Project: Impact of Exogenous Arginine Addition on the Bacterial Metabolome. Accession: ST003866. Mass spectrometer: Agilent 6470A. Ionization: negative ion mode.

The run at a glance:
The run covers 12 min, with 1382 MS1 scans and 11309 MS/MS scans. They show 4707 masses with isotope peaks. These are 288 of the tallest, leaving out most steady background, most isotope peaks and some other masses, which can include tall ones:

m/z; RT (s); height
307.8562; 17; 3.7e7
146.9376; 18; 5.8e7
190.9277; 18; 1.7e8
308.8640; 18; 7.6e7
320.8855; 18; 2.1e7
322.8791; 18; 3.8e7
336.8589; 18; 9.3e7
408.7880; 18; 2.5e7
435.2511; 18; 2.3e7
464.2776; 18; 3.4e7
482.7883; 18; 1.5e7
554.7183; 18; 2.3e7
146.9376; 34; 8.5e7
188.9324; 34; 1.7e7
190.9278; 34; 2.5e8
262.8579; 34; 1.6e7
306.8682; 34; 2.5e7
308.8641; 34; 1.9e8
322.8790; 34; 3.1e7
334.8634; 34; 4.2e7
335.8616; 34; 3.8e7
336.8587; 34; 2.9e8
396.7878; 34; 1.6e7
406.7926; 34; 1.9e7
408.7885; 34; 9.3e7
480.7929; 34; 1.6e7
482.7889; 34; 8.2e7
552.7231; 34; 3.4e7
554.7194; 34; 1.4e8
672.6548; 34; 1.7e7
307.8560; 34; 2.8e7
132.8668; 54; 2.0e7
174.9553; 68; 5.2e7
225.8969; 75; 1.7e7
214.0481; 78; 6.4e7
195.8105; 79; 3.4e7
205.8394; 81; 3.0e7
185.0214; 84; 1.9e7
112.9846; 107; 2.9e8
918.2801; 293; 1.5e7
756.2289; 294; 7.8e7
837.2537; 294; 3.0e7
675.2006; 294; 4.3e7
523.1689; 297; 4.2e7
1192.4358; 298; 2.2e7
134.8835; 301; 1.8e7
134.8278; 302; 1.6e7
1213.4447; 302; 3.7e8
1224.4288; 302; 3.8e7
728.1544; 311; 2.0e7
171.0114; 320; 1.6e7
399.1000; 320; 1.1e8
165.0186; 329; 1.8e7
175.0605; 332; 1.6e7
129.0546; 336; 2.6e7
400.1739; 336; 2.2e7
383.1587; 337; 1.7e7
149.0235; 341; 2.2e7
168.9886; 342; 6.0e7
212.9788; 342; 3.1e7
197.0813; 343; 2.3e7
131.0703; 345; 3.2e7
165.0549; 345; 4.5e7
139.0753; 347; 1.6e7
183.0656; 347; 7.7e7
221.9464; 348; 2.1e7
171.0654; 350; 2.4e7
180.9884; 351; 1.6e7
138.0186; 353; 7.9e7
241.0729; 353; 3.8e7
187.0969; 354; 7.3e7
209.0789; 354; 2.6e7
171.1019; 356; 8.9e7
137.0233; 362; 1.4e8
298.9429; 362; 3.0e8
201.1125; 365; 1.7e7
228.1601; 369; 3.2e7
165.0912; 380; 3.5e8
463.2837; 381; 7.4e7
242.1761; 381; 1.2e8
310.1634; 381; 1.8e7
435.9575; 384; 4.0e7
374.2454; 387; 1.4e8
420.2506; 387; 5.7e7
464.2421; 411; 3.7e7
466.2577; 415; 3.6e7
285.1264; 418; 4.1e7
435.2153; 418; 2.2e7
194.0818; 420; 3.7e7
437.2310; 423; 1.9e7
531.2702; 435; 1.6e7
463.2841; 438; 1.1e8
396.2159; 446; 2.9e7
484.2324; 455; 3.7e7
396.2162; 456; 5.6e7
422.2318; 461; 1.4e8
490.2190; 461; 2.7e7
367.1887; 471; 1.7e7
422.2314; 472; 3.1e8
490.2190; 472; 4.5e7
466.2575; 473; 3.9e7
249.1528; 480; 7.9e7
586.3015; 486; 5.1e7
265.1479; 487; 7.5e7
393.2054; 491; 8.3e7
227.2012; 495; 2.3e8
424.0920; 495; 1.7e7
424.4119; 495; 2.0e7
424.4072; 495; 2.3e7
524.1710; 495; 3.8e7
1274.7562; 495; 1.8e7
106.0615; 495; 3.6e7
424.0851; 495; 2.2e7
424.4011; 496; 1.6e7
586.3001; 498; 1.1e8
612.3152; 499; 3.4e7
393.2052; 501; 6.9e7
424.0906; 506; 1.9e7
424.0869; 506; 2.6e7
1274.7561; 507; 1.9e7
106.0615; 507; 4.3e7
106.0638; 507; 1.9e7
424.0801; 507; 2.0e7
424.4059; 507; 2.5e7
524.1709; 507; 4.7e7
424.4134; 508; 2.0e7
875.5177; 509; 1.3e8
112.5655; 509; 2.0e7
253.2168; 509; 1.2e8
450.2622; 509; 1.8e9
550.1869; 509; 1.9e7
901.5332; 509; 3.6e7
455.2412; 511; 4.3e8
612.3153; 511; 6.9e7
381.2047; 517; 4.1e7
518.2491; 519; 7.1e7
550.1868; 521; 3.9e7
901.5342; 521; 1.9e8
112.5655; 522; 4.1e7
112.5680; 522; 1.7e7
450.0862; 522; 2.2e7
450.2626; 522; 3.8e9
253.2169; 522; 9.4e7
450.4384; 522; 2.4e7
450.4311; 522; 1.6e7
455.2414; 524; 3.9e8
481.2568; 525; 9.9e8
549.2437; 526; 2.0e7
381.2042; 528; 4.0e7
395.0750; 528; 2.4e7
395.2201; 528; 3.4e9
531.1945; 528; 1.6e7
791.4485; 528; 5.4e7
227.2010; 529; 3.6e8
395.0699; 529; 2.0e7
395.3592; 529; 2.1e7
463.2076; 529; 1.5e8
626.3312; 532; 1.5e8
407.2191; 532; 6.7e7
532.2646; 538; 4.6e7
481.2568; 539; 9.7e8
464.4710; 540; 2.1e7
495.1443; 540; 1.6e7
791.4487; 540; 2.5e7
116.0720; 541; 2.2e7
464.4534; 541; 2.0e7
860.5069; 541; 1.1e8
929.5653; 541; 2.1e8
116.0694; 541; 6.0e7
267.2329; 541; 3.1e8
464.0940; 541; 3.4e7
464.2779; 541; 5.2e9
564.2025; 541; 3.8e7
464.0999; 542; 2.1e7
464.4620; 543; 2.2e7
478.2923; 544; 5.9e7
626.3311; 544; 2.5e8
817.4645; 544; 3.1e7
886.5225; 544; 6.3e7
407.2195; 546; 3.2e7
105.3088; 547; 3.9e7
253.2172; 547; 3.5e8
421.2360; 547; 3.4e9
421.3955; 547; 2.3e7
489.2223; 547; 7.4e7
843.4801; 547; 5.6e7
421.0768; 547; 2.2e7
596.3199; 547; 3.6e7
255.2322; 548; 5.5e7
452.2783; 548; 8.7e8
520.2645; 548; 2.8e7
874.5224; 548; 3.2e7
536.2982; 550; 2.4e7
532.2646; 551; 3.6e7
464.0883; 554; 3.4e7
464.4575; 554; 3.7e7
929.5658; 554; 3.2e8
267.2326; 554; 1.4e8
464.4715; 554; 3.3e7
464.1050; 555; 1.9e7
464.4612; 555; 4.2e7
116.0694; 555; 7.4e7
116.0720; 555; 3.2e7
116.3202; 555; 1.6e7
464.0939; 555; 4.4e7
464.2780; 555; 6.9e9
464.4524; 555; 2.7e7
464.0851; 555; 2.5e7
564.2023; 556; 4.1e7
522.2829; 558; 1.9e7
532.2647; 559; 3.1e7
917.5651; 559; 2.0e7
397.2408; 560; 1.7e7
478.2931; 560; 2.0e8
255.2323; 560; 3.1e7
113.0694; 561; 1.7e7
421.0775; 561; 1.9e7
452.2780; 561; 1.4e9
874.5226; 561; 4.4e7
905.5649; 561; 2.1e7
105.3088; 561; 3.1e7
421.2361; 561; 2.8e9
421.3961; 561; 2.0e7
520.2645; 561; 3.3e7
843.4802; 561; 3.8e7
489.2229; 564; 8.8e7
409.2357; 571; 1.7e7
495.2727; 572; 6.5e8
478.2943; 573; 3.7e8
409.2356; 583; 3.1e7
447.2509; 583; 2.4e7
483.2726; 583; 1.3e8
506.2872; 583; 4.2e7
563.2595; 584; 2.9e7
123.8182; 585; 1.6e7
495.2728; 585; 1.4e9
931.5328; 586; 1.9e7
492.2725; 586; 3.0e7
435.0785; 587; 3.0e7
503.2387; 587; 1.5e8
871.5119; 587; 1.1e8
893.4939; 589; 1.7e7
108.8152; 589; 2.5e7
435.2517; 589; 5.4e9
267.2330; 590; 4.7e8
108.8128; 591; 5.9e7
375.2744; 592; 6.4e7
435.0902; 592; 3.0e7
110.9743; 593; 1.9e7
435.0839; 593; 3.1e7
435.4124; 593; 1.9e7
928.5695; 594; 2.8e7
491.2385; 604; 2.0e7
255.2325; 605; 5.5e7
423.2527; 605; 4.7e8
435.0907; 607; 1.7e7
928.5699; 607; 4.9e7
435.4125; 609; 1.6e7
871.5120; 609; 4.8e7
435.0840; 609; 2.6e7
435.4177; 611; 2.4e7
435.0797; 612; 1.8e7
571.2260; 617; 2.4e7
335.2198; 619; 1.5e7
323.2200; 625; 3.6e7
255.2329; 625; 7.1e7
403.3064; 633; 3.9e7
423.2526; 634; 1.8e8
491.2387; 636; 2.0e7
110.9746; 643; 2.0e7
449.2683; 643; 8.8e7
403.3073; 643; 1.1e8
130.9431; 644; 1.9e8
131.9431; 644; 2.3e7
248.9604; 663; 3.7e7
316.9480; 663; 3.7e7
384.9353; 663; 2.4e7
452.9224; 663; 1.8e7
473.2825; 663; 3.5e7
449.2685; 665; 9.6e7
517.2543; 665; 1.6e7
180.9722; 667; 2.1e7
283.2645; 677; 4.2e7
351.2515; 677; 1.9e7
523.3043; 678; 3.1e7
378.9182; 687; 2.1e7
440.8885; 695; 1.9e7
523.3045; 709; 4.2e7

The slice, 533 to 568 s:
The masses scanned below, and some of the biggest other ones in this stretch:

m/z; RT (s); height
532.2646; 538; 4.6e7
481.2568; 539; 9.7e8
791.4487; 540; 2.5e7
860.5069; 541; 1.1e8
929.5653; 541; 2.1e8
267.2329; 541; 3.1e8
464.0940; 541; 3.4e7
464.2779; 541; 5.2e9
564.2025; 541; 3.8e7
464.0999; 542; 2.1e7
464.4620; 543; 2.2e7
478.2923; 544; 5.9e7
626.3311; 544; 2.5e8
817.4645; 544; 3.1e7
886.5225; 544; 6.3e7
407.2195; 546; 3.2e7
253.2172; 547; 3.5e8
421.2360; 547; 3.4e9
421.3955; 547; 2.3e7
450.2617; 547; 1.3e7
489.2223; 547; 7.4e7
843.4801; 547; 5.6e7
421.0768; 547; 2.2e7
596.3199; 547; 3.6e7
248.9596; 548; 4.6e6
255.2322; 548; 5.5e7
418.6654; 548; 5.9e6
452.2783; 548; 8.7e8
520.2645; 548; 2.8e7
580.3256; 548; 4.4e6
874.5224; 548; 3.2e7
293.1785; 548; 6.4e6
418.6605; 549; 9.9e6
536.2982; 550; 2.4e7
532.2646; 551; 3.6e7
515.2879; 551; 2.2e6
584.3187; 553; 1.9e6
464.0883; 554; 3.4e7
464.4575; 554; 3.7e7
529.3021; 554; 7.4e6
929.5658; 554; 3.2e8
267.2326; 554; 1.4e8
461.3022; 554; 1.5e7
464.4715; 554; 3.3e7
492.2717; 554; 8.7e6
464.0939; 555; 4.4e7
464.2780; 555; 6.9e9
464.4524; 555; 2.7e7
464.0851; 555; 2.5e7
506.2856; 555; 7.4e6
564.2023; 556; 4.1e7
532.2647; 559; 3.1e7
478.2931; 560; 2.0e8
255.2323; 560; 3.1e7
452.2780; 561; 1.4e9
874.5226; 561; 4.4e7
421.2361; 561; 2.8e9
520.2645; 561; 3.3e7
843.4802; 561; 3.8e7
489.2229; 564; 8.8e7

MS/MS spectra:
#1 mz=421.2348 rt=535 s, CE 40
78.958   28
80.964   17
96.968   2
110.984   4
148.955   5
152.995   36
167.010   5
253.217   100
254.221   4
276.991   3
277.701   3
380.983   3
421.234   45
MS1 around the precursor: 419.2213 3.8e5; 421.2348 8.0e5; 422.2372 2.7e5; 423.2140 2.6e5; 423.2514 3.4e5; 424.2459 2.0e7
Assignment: C20H38O7P-; most likely C20H39O7P as [M-H]-. No structure assigned. Confidence 0.95. Likely class: Glycerophospholipids.
Chance of each structure for C20H39O7P [M-H]-: CCCCCCC=CCCCCCCCC(=O)OCC(O)COP(=O)(O)OC (in silico) 0.17; CCCCCCC=CCCCCCCCC(=O)OC(CO)COP(=O)(O)OC (in silico) 0.04; none of these 0.79
Peak assignments: 421.234: C20H38O7P- precursor; 253.217: C16H29O2-; 167.010: C4H8O5P-; 152.995: C3H6O5P-; 78.958: O3P-

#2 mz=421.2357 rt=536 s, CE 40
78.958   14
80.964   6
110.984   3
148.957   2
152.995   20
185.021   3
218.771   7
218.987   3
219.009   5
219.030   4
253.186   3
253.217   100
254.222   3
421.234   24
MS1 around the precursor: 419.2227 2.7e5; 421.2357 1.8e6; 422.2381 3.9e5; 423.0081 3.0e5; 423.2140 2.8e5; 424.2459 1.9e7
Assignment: C20H38O7P-; most likely C20H39O7P as [M-H]-. No structure assigned. Confidence 0.96. Likely class: Glycerophospholipids.
Chance of each structure for C20H39O7P [M-H]-: CCCCCCC=CCCCCCCCC(=O)OCC(O)COP(=O)(O)OC (in silico) 0.17; CCCCCCC=CCCCCCCCC(=O)OC(CO)COP(=O)(O)OC (in silico) 0.04; none of these 0.79
Peak assignments: 421.234: C20H38O7P- precursor; 253.217: C16H29O2-; 152.995: C3H6O5P-; 78.958: O3P-

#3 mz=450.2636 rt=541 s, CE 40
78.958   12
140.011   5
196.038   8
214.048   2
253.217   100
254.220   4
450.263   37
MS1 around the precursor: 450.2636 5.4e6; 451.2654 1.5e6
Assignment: Lipid: LPE 16:1 (C21H42NO7P, [M-H]-).
Peak assignments: 450.263: C21H41NO7P- precursor; 253.217: C16H29O2-; 196.038: C5H11NO5P-; 140.011: C2H7NO4P-; 78.958: O3P-

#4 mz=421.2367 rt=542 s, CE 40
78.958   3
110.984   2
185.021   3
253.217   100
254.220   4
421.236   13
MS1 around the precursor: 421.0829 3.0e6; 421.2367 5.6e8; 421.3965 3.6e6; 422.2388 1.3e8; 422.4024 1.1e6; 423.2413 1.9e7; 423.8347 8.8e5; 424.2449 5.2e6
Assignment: C20H38O7P-; most likely C20H39O7P as [M-H]-. No structure assigned. Confidence 0.97. Likely class: Glycerophospholipids.
Chance of each structure for C20H39O7P [M-H]-: CCCCCCC=CCCCCCCCC(=O)OCC(O)COP(=O)(O)OC (in silico) 0.17; CCCCCCC=CCCCCCCCC(=O)OC(CO)COP(=O)(O)OC (in silico) 0.04; none of these 0.79
Peak assignments: 421.236: C20H38O7P- precursor; 253.217: C16H29O2-

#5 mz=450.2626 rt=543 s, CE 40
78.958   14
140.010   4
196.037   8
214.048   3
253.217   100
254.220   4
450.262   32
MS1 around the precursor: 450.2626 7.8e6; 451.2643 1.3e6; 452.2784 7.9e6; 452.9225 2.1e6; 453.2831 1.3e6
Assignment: [M-H]- of LPE 16:1, C21H42NO7P (rule-based lipid annotation).
Peak assignments: 450.262: C21H41NO7P- precursor; 253.217: C16H29O2-; 196.037: C5H11NO5P-; 140.010: C2H7NO4P-; 78.958: O3P-

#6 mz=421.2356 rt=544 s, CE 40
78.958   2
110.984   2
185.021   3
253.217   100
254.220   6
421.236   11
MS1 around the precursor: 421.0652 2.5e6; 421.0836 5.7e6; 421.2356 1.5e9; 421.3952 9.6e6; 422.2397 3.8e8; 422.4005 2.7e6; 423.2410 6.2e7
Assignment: C20H38O7P-; most likely C20H39O7P as [M-H]-. No structure assigned. Confidence 0.96. Likely class: Glycerophospholipids.
Chance of each structure for C20H39O7P [M-H]-: CCCCCCC=CCCCCCCCC(=O)OCC(O)COP(=O)(O)OC (in silico) 0.17; CCCCCCC=CCCCCCCCC(=O)OC(CO)COP(=O)(O)OC (in silico) 0.04; none of these 0.79
Peak assignments: 421.236: C20H38O7P- precursor; 253.217: C16H29O2-

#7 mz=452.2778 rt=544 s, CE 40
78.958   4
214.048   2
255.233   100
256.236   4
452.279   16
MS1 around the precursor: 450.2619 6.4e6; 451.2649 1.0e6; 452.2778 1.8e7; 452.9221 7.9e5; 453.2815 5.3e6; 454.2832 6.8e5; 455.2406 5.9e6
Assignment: Fragments are those of a lysophosphatidylethanolamine. Mass fits LPE 16:0, C21H44NO7P, as [M-H]-. Branching and the place of the chain on the backbone are not determined.
Peak assignments: 452.279: C21H43NO7P- precursor; 255.233: C16H31O2-; 78.958: O3P-

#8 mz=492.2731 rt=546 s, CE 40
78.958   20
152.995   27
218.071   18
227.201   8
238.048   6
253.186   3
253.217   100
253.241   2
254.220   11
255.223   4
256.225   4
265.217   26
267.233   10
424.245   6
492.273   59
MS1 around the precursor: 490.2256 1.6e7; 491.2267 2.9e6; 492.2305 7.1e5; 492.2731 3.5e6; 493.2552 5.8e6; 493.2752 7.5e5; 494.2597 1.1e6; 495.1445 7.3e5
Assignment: Likely the lipid PE 18:1 (C23H44NO8P, [M-H]-). Confidence 0.87.
Peak assignments: 492.273: C23H43NO8P- precursor; 424.245: C19H39NO7P- (loss of C4H4O); 267.233: C17H31O2-; 265.217: C17H29O2-; 253.217: C16H29O2-; 227.201: C14H27O2-; 152.995: C3H6O5P-; 78.958: O3P-

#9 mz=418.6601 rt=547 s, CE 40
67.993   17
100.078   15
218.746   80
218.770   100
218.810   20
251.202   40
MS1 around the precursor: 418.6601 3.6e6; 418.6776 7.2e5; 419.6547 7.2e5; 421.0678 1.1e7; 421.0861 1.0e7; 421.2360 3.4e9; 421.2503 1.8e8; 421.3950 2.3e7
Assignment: Reads as inorganic or metal-containing ion. Confidence 0.65.

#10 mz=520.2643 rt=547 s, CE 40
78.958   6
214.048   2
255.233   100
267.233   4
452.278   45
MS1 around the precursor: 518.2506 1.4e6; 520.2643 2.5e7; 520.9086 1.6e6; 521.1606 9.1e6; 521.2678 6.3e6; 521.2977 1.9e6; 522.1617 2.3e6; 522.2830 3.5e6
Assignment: Appears at about the same time as scan 7, and together they fit one molecule, C21H44NO7P, as [M-H]- there and [M-H+HCOONa]- here. Tentatively the lipid LPE 16:0 (C21H44NO7P, [M-H+HCOONa]-). This ion alone may not settle the call. Confidence 0.62.
Peak assignments: 452.278: C21H43NO7P- (loss of CHNaO2); 267.233: C17H31O2-; 255.233: C16H31O2-; 78.958: O3P-

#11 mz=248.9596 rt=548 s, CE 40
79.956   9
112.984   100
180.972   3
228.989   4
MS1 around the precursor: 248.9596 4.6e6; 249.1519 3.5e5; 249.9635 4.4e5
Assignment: Reads as salt cluster ion (C4O4F6Na-). Possibly formed in the source. Confidence 0.97.

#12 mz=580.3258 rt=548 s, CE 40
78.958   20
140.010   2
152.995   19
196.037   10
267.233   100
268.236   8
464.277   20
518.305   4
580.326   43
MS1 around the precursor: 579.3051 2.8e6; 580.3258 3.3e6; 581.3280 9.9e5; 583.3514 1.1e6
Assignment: C27H51NO10P-; most likely C27H52NO10P as [M-H]-. No structure assigned. Confidence 0.71.
Peak assignments: 580.326: C27H51NO10P- precursor; 464.277: C22H43NO7P-; 267.233: C17H31O2-; 196.037: C5H11NO5P-; 152.995: C3H6O5P-; 78.958: O3P-

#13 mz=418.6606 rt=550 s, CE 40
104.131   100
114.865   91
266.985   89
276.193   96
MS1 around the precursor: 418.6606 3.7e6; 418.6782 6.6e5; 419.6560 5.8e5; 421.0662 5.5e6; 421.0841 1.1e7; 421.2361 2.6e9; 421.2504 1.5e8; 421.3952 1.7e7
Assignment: Reads as inorganic or metal-containing ion. A better scan would help confirm this. Confidence 0.74.

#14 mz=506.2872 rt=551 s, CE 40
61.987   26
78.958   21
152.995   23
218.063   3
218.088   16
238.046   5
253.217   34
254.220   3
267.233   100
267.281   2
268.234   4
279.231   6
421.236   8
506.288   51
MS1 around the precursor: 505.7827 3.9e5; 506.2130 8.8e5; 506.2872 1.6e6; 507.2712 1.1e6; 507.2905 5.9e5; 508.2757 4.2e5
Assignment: Best ion formula, uncertain: C24H45NO8P-. Confidence 0.82. Likely class: Glycerophospholipids.
Peak assignments: 506.288: C24H45NO8P- precursor; 421.236: C20H38O7P- (loss of C4H7NO); 279.231: C18H31O2-; 267.233: C17H31O2-; 253.217: C16H29O2-; 238.046: C7H13NO6P-; 152.995: C3H6O5P-; 78.958: O3P-

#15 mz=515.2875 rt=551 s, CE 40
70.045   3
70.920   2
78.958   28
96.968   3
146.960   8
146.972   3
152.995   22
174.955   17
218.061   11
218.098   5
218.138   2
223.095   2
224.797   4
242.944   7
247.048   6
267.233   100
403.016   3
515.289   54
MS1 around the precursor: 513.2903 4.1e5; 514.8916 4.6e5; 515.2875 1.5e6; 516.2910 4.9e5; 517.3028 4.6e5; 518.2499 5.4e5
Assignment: Best ion formula, uncertain: C25H44N2O7P-. This ion alone may not settle the call. Confidence 0.56.
Peak assignments: 515.289: C25H44N2O7P- precursor; 267.233: C17H31O2-; 247.048: C8H12N2O5P-; 218.098: C16H12N-; 218.061: C15H8NO-; 174.955: C3N2O5P-; 146.960: C2N2O4P-; 78.958: O3P-

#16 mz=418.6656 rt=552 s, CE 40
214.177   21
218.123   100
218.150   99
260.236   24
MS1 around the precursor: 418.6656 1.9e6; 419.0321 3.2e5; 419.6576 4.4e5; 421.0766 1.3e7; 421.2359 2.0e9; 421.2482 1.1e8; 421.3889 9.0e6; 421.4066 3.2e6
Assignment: Reads as inorganic or metal-containing ion. A better scan would help confirm this. Confidence 0.69.

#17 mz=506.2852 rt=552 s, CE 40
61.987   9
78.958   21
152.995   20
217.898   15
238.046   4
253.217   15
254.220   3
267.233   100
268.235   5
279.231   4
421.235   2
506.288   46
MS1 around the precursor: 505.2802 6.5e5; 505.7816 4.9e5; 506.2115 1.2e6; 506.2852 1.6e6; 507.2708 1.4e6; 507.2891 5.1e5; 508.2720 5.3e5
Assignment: C24H45NO8P-; most likely C24H46NO8P as [M-H]-. No structure assigned. Confidence 0.81. Likely class: Glycerophospholipids. The spectrum may be mixed.
Peak assignments: 506.288: C24H45NO8P- precursor; 279.231: C18H31O2-; 267.233: C17H31O2-; 253.217: C16H29O2-; 152.995: C3H6O5P-; 78.958: O3P-

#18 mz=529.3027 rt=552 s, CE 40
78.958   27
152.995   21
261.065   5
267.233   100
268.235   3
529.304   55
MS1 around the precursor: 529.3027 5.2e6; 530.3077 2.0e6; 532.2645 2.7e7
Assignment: Formula candidates: C24H51O8P2-, score 0.23. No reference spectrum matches.

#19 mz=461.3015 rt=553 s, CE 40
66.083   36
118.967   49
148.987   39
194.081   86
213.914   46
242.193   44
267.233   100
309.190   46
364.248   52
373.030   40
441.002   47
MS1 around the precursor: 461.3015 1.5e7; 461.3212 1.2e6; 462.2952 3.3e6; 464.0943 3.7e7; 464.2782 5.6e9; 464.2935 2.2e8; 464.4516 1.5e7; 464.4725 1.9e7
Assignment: Tentatively Pactimibe, CCCCCCCCN1CCc2c(C)c(CC(=O)O)c(C)c(NC(=O)C(C)(C)C)c21 (C25H40N2O3, [M+HCOO]-). Much of the strong signal is not assigned to this ion.

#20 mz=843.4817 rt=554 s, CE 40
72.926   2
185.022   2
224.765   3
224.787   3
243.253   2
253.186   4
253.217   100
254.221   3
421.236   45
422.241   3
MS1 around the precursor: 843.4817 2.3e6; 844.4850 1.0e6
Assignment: This mass peaks at the same time as that of scan 1, and the two masses fit one molecule, C20H39O7P, as [M-H]- there and [2M-H]- here. That would make the ion C40H77O14P2-.
Peak assignments: 253.217: C16H29O2-

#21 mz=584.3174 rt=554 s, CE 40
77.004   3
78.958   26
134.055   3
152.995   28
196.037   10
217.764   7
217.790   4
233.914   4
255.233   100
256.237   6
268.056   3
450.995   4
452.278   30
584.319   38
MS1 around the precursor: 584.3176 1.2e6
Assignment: Best ion formula, uncertain: C26H51NO11P-. Confidence 0.73.
Peak assignments: 584.319: C26H51NO11P- precursor; 452.278: C21H43NO7P-; 255.233: C16H31O2-; 196.037: C5H11NO5P-; 152.995: C3H6O5P-; 78.958: O3P-

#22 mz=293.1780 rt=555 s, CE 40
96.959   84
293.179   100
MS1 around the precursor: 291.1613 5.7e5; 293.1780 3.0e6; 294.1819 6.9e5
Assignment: [M-H]- of C14H30O4S; a weak lead is Myristyl sulfate, CCCCCCCCCCCCCCOS(=O)(=O)O or something close to it. Confidence 0.63. Likely class: Organic sulfuric acids and derivatives.
Peak assignments: 293.179: C14H29O4S- precursor; 96.959: HO4S-

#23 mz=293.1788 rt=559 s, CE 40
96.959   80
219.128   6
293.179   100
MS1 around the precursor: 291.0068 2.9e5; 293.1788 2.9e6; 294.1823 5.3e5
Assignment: [M-H]- of C14H30O4S; a weak lead is Myristyl sulfate, CCCCCCCCCCCCCCOS(=O)(=O)O or something close to it. Confidence 0.57. Likely class: Organic sulfuric acids and derivatives.
Peak assignments: 293.179: C14H29O4S- precursor; 96.959: HO4S-

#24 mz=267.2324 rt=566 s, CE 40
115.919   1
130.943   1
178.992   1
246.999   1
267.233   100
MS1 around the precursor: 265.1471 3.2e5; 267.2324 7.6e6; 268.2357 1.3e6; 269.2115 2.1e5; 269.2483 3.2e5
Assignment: Composition C17H31O2-; not identified further. Possibly formed in the source.

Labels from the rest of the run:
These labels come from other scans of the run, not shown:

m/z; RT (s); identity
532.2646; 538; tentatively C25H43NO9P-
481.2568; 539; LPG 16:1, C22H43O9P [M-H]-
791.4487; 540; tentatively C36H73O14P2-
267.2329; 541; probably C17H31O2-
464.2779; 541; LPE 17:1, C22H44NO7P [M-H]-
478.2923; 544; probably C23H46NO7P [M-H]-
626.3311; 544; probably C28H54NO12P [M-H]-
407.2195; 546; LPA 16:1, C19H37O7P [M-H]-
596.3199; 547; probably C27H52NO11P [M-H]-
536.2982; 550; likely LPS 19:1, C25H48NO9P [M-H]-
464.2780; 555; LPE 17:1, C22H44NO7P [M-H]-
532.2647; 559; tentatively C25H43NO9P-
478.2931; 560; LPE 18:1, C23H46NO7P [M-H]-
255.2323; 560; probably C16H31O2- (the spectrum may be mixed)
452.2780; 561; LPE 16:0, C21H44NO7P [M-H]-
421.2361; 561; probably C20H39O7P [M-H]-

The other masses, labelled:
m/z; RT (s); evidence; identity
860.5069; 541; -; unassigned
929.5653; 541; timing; probably [2M-H]- of the molecule that gives 464.2779 (LPE 17:1)
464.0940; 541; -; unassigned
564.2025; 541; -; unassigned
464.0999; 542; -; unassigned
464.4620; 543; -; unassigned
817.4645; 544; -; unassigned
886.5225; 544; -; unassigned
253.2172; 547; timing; probably an in-source fragment of the molecule that gives 421.2360 (C20H39O7P)
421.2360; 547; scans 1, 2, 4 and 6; probably C20H39O7P [M-H]-
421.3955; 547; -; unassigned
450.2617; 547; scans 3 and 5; LPE 16:1, C21H42NO7P [M-H]-
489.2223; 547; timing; probably [M-H+CH3COONa]- of the molecule that gives 407.2195 (LPA 16:1)
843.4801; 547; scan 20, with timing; probably [2M-H]- of the molecule that gives 421.2360 (C20H39O7P)
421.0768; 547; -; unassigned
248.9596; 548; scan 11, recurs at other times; probably a salt cluster ion (perhaps background, or a peak's tail)
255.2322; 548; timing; probably an in-source fragment of the molecule that gives 452.2783 (LPE 16:0)
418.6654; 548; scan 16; probably an inorganic or metal-containing ion
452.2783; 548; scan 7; LPE 16:0, C21H44NO7P [M-H]-
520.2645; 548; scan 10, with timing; probably [M-H+HCOONa]- of the molecule that gives 452.2783 (LPE 16:0)
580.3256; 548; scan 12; probably C27H52NO10P [M-H]-
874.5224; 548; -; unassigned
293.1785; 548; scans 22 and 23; tentatively Myristyl sulfate or an isomer, C14H30O4S [M-H]-, usually a lab contaminant
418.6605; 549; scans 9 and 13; probably an inorganic or metal-containing ion
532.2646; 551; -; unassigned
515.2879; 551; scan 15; tentatively C25H44N2O7P-
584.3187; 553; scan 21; tentatively C26H51NO11P-
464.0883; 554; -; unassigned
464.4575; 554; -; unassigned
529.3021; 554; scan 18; unassigned
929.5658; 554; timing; probably [2M-H]- of the molecule that gives 464.2780 (LPE 17:1)
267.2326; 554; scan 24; probably C17H31O2-
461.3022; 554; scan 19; tentatively Pactimibe, C25H40N2O3 [M+HCOO]- (the spectrum may be mixed)
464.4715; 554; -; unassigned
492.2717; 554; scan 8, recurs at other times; likely PE 18:1, C23H44NO8P [M-H]- (perhaps background, or a peak's tail)
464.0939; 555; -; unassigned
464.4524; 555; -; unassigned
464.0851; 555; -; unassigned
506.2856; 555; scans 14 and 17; probably C24H46NO8P [M-H]- (the spectrum may be mixed)
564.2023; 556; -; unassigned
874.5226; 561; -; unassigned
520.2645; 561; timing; probably [M-H+HCOONa]- of the molecule that gives 452.2780 (LPE 16:0)
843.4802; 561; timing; probably [2M-H]- of the molecule that gives 421.2361 (C20H39O7P)
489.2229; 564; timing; probably [M-H+HCOONa]- of the molecule that gives 421.2361 (C20H39O7P)

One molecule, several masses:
- At 541 s, 2 masses probably come from one molecule, LPE 17:1 (C22H44NO7P): 464.2779 [M-H]- and 929.5653 [2M-H]-.
- At 546 s, 2 masses probably come from one molecule, LPA 16:1 (C19H37O7P): 407.2195 [M-H]- and 489.2223 [M-H+CH3COONa]-.
- At 547 s, 3 masses probably come from one molecule, C20H39O7P: 421.2360 [M-H]-, 843.4801 [2M-H]- and 253.2172 fragment.
- At 548 s, 3 masses probably come from one molecule, LPE 16:0 (C21H44NO7P): 452.2783 [M-H]-, 520.2645 [M-H+HCOONa]- and 255.2322 fragment.
- At 555 s, 2 masses probably come from one molecule, LPE 17:1 (C22H44NO7P): 464.2780 [M-H]- and 929.5658 [2M-H]-.
- At 561 s, 2 masses probably come from one molecule, LPE 16:0 (C21H44NO7P): 452.2780 [M-H]- and 520.2645 [M-H+HCOONa]-.
- At 561 s, 3 masses probably come from one molecule, C20H39O7P: 421.2361 [M-H]-, 489.2229 [M-H+HCOONa]- and 843.4802 [2M-H]-.